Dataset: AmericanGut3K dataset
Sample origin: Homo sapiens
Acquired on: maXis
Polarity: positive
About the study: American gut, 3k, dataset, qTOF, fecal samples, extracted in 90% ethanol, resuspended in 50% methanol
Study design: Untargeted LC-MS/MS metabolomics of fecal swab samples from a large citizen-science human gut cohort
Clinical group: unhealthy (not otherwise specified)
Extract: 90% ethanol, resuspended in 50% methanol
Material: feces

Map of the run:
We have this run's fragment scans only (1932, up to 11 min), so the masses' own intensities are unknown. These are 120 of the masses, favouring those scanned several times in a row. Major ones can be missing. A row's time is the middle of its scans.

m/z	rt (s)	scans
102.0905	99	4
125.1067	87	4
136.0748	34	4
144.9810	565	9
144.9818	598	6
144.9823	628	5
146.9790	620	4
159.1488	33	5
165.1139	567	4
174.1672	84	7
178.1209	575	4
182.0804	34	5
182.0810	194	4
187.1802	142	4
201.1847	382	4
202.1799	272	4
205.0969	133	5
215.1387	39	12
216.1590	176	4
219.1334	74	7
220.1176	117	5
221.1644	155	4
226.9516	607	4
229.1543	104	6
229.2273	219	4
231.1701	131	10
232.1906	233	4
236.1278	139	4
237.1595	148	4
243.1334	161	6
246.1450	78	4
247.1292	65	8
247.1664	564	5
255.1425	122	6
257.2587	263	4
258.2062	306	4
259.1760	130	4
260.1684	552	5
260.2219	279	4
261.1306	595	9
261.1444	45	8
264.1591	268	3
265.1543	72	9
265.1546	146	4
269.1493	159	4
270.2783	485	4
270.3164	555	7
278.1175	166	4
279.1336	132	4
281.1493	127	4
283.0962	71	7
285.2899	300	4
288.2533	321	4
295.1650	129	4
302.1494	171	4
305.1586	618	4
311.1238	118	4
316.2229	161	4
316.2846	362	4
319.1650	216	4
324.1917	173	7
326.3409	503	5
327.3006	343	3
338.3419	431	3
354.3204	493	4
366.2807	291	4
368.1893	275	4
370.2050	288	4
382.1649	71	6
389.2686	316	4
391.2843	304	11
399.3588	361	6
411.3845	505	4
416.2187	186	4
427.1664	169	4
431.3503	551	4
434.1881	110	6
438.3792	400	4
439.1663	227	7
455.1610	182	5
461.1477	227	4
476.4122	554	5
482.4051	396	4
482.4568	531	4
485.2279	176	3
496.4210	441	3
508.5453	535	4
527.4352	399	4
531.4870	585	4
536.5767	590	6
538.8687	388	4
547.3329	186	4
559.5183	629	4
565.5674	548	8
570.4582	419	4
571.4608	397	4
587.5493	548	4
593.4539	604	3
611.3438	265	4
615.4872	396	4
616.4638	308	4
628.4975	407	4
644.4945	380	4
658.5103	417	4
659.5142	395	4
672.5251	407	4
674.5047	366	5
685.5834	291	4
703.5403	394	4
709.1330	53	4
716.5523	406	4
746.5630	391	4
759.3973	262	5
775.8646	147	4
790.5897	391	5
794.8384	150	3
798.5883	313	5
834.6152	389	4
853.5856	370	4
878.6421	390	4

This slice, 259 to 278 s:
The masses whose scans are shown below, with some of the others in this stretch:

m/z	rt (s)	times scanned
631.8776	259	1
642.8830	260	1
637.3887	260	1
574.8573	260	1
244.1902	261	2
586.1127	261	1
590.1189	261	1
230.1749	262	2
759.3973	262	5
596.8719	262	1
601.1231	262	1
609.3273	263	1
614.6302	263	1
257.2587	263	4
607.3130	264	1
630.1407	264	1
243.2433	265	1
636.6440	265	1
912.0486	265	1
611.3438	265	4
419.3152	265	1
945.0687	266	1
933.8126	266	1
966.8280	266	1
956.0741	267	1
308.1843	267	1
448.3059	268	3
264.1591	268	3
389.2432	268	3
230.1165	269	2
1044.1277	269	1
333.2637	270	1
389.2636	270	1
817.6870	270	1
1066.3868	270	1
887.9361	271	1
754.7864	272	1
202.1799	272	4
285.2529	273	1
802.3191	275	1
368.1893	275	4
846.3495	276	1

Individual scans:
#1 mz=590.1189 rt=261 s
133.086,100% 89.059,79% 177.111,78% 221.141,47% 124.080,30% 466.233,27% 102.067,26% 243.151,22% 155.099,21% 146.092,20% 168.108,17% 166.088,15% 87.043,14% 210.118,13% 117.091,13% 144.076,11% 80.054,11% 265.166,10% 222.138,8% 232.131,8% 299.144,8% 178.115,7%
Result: By mass alone: 144.076 C5H10N3O2+, 133.086 C6H13O3+, 117.091 C6H13O2+, 89.059 C4H9O2+, 87.043 C4H7O2+. Formula: undetermined. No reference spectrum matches.

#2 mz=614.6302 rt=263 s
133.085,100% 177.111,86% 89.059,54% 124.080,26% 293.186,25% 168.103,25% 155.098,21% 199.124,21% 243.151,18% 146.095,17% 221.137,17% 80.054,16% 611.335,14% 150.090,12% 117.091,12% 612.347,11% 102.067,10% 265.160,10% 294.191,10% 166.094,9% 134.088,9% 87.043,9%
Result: By mass alone: 117.091 C6H13O2+, 89.059 C4H9O2+. Formula: undetermined. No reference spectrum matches.

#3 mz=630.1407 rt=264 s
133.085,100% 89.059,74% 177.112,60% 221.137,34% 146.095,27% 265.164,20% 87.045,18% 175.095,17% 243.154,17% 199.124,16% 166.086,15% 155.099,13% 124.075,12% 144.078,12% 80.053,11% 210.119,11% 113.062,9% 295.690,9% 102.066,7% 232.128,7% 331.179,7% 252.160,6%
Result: By mass alone: 102.066 C3H8N3O+, 89.059 C4H9O2+, 87.045 C4H7O2+. Formula: undetermined. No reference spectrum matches.

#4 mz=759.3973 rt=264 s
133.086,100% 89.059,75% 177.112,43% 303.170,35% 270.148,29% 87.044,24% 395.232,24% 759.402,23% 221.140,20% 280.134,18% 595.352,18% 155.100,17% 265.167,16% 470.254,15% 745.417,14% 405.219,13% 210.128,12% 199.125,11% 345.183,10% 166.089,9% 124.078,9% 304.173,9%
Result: By mass alone: 133.086 C6H13O3+, 89.059 C4H9O2+, 87.044 C4H7O2+. Formula: undetermined. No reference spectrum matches.

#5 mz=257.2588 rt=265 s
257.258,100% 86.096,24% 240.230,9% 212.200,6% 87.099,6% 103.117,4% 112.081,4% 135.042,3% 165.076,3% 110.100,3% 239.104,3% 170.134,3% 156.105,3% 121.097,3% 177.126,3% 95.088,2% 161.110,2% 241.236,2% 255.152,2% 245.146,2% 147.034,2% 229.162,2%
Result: C15H33N2O+; most likely C15H32N2O as [M+H]+. No structure assigned. (p = 0.83).
Peak assignments: m/z 257.258 precursor; m/z 240.230 C15H30NO+ loss of NH3; m/z 212.200 C13H26NO+ loss of C2H7N; m/z 86.096 C5H12N+

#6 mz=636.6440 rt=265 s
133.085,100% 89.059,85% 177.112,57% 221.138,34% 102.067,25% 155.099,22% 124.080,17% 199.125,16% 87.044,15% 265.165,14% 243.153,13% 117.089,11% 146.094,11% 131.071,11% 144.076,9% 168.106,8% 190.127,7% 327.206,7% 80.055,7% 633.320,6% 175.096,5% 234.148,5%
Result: By mass alone: 144.076 C5H10N3O2+, 131.071 C6H11O3+, 89.059 C4H9O2+, 87.044 C4H7O2+. Formula: undetermined. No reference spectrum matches.

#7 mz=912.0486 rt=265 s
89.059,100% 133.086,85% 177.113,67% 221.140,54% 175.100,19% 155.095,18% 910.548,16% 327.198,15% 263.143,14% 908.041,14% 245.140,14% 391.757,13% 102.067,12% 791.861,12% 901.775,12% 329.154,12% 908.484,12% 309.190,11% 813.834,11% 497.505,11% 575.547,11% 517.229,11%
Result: By mass alone: 133.086 C6H13O3+, 89.059 C4H9O2+. Formula: undetermined. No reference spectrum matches.

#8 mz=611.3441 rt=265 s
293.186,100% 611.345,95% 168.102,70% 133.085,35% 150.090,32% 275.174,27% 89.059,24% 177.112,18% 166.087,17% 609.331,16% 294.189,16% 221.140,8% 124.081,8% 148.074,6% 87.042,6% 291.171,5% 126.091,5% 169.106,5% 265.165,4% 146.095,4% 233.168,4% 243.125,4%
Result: C33H47N4O7+; most likely C33H46N4O7 as [M+H]+. No structure assigned. (p = 0.78). Likely class: Tetrapyrroles and derivatives. A better scan would help confirm this.
Peak assignments: m/z 611.345 precursor; m/z 293.186 C16H25N2O3+; m/z 291.171 C16H23N2O3+; m/z 275.174 C16H23N2O2+; m/z 168.102 C9H14NO2+; m/z 150.090 C9H12NO+; m/z 126.091 C7H12NO+

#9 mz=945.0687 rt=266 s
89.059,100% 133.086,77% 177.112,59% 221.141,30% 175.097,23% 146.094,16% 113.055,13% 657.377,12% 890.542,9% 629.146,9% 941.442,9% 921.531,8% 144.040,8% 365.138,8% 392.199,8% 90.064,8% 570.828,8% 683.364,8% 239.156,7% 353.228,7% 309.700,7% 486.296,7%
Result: By mass alone: 133.086 C6H13O3+, 89.059 C4H9O2+. Formula: undetermined. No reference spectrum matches.

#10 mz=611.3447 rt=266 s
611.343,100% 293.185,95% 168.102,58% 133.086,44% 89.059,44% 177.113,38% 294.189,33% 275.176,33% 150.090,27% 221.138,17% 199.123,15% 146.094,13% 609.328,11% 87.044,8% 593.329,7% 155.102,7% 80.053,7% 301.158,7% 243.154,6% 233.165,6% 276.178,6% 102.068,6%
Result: C33H47N4O7+; most likely C33H46N4O7 as [M+H]+. No structure assigned. A better scan would help confirm this. (p = 0.76).
Peak assignments: m/z 611.343 precursor; m/z 593.329 C33H45N4O6+ loss of H2O; m/z 301.158 C22H21O+; m/z 293.185 C16H25N2O3+; m/z 275.176 C16H23N2O2+; m/z 233.165 C14H21N2O+; m/z 199.123 C13H15N2+; m/z 168.102 C9H14NO2+; m/z 150.090 C9H12NO+; m/z 87.044 C4H7O2+

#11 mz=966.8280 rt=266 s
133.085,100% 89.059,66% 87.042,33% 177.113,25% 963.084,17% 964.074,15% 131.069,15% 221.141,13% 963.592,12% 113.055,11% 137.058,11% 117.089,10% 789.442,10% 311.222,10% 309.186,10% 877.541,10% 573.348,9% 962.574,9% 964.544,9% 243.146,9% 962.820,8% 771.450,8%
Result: By mass alone: 89.059 C4H9O2+. Formula: undetermined. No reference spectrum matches.

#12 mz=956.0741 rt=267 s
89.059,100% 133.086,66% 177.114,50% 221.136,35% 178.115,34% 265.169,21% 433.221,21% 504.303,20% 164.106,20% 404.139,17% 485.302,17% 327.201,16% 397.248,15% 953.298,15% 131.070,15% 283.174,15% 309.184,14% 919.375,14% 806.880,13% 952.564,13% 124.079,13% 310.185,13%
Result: By mass alone: 89.059 C4H9O2+. Formula: undetermined. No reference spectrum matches.

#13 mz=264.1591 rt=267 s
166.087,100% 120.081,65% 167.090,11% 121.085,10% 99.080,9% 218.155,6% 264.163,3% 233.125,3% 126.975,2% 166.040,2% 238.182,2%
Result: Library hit: Phe-C6:0; C15H21NO3; [M+H]+; CCCCCC(=O)NC(Cc1ccccc1)C(=O)O.
Peak assignments: m/z 166.087 C9H12NO2+ from *NC(Cc1ccccc1)C(=O)O; m/z 120.081 C8H10N+ phenylalanine immonium; m/z 99.080 C6H11O+ from *C(=O)CCCCC

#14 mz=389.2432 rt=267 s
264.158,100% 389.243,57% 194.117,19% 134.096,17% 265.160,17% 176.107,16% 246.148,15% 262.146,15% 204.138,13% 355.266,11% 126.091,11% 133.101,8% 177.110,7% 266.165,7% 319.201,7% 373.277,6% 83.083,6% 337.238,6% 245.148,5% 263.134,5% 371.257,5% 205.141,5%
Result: C22H33N2O4+; most likely C22H32N2O4 as [M+H]+. No structure assigned. (p = 0.77).
Peak assignments: m/z 389.243 precursor; m/z 319.201 C18H27N2O3+ loss of C4H6O; m/z 264.158 C15H22NO3+; m/z 246.148 C15H20NO2+; m/z 245.148 C11H21N2O4+; m/z 204.138 C13H18NO+; m/z 194.117 C11H16NO2+; m/z 176.107 C11H14NO+; m/z 134.096 C9H12N+; m/z 133.101 C10H13+; m/z 126.091 C7H12NO+

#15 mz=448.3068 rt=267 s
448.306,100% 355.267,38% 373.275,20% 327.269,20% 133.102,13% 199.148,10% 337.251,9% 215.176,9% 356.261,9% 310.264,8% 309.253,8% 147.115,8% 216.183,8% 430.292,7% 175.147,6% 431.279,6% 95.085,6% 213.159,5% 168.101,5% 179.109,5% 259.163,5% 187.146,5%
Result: Tentative composition C26H42NO5+.

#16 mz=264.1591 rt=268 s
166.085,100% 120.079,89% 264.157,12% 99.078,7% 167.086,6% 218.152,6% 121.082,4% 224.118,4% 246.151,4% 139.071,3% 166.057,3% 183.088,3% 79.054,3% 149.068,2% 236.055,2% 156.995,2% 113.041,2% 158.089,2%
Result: The ion is C15H22NO3+. A better scan would help confirm this. (p = 0.96).
Peak assignments: m/z 264.157 precursor; m/z 166.085 C9H12NO2+ loss of C6H10O; m/z 120.079 C8H10N+

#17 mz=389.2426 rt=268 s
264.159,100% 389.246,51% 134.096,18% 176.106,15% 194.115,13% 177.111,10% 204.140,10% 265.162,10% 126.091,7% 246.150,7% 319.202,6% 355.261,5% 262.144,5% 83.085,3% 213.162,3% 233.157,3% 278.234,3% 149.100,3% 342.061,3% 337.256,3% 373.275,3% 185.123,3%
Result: By mass alone: 134.096 C9H12N+, 126.091 C7H12NO+. Formula: undetermined. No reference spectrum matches.

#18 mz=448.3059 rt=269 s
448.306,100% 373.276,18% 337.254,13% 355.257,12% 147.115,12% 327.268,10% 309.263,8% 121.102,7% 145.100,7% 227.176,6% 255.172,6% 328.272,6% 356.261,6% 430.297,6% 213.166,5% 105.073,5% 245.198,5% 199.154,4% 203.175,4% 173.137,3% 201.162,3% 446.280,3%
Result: The ion is C26H42NO5+.

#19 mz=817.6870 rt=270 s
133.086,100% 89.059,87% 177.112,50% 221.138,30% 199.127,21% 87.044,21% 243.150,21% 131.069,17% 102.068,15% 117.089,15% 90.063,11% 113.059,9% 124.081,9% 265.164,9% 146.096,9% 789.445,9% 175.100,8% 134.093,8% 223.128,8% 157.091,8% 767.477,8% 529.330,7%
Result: By mass alone: 146.096 C10H12N+, 89.059 C4H9O2+, 87.044 C4H7O2+. Formula: undetermined. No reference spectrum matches.

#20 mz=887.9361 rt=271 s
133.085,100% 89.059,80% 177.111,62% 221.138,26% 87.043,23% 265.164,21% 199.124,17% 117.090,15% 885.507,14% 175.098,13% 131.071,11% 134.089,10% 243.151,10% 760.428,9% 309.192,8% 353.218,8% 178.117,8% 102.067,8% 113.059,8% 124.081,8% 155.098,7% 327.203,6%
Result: By mass alone: 89.059 C4H9O2+, 87.043 C4H7O2+. Formula: undetermined. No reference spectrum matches.

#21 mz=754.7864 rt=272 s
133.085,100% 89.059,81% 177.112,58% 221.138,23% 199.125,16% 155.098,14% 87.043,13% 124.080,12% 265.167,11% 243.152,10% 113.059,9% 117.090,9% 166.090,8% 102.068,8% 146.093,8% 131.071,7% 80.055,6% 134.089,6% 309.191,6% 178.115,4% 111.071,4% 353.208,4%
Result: By mass alone: 131.071 C6H11O3+, 89.059 C4H9O2+, 87.043 C4H7O2+. Formula: undetermined. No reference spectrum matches.

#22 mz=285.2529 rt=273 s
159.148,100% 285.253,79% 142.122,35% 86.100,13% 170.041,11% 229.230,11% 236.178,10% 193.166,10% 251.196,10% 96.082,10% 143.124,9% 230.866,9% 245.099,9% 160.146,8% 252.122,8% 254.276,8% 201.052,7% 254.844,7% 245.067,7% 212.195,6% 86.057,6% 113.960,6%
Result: Tentative composition C16H33N2O2+. (p = 0.80).
Peak assignments: m/z 285.253 precursor; m/z 159.148 C8H19N2O+; m/z 142.122 C8H16NO+

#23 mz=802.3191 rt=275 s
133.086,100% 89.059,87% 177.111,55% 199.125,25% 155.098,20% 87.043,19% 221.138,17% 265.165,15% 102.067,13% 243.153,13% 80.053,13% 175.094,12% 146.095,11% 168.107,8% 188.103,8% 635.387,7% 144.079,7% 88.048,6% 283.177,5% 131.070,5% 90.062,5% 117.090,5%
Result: By mass alone: 144.079 C10H10N+, 133.086 C6H13O3+, 131.070 C6H11O3+, 89.059 C4H9O2+, 87.043 C4H7O2+. Formula: undetermined. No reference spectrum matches.

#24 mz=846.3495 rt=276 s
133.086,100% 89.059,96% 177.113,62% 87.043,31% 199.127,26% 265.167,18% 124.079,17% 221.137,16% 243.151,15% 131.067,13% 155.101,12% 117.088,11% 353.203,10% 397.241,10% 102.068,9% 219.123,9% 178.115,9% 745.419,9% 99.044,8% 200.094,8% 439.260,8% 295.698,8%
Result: By mass alone: 89.059 C4H9O2+. Formula: undetermined. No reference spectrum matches.

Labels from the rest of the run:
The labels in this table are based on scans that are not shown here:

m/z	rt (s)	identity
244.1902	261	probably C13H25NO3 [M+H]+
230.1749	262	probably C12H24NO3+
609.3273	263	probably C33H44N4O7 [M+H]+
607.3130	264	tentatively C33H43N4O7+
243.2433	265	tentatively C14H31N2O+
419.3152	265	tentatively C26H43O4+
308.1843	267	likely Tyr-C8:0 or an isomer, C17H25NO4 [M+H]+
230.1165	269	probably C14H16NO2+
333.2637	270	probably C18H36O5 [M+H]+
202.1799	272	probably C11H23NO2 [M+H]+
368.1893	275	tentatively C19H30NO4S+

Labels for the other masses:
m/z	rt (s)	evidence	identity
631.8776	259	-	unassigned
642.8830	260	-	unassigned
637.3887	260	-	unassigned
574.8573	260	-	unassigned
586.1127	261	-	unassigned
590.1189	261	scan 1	unassigned
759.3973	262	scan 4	unassigned
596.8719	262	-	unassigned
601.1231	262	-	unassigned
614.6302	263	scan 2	unassigned
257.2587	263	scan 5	probably C15H32N2O [M+H]+
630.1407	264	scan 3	unassigned
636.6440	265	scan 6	unassigned
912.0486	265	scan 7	unassigned
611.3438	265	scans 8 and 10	probably C33H46N4O7 [M+H]+
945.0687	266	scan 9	unassigned
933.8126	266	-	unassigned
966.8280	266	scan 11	unassigned
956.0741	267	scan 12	unassigned
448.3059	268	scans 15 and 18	tentatively C26H42NO5+
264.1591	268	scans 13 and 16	putatively Phe-C6:0, C15H21NO3 [M+H]+
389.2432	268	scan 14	probably C22H32N2O4 [M+H]+
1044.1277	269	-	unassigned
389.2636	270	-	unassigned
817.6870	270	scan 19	unassigned
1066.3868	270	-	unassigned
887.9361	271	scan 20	unassigned
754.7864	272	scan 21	unassigned
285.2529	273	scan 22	tentatively C16H33N2O2+
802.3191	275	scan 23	unassigned
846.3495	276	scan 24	unassigned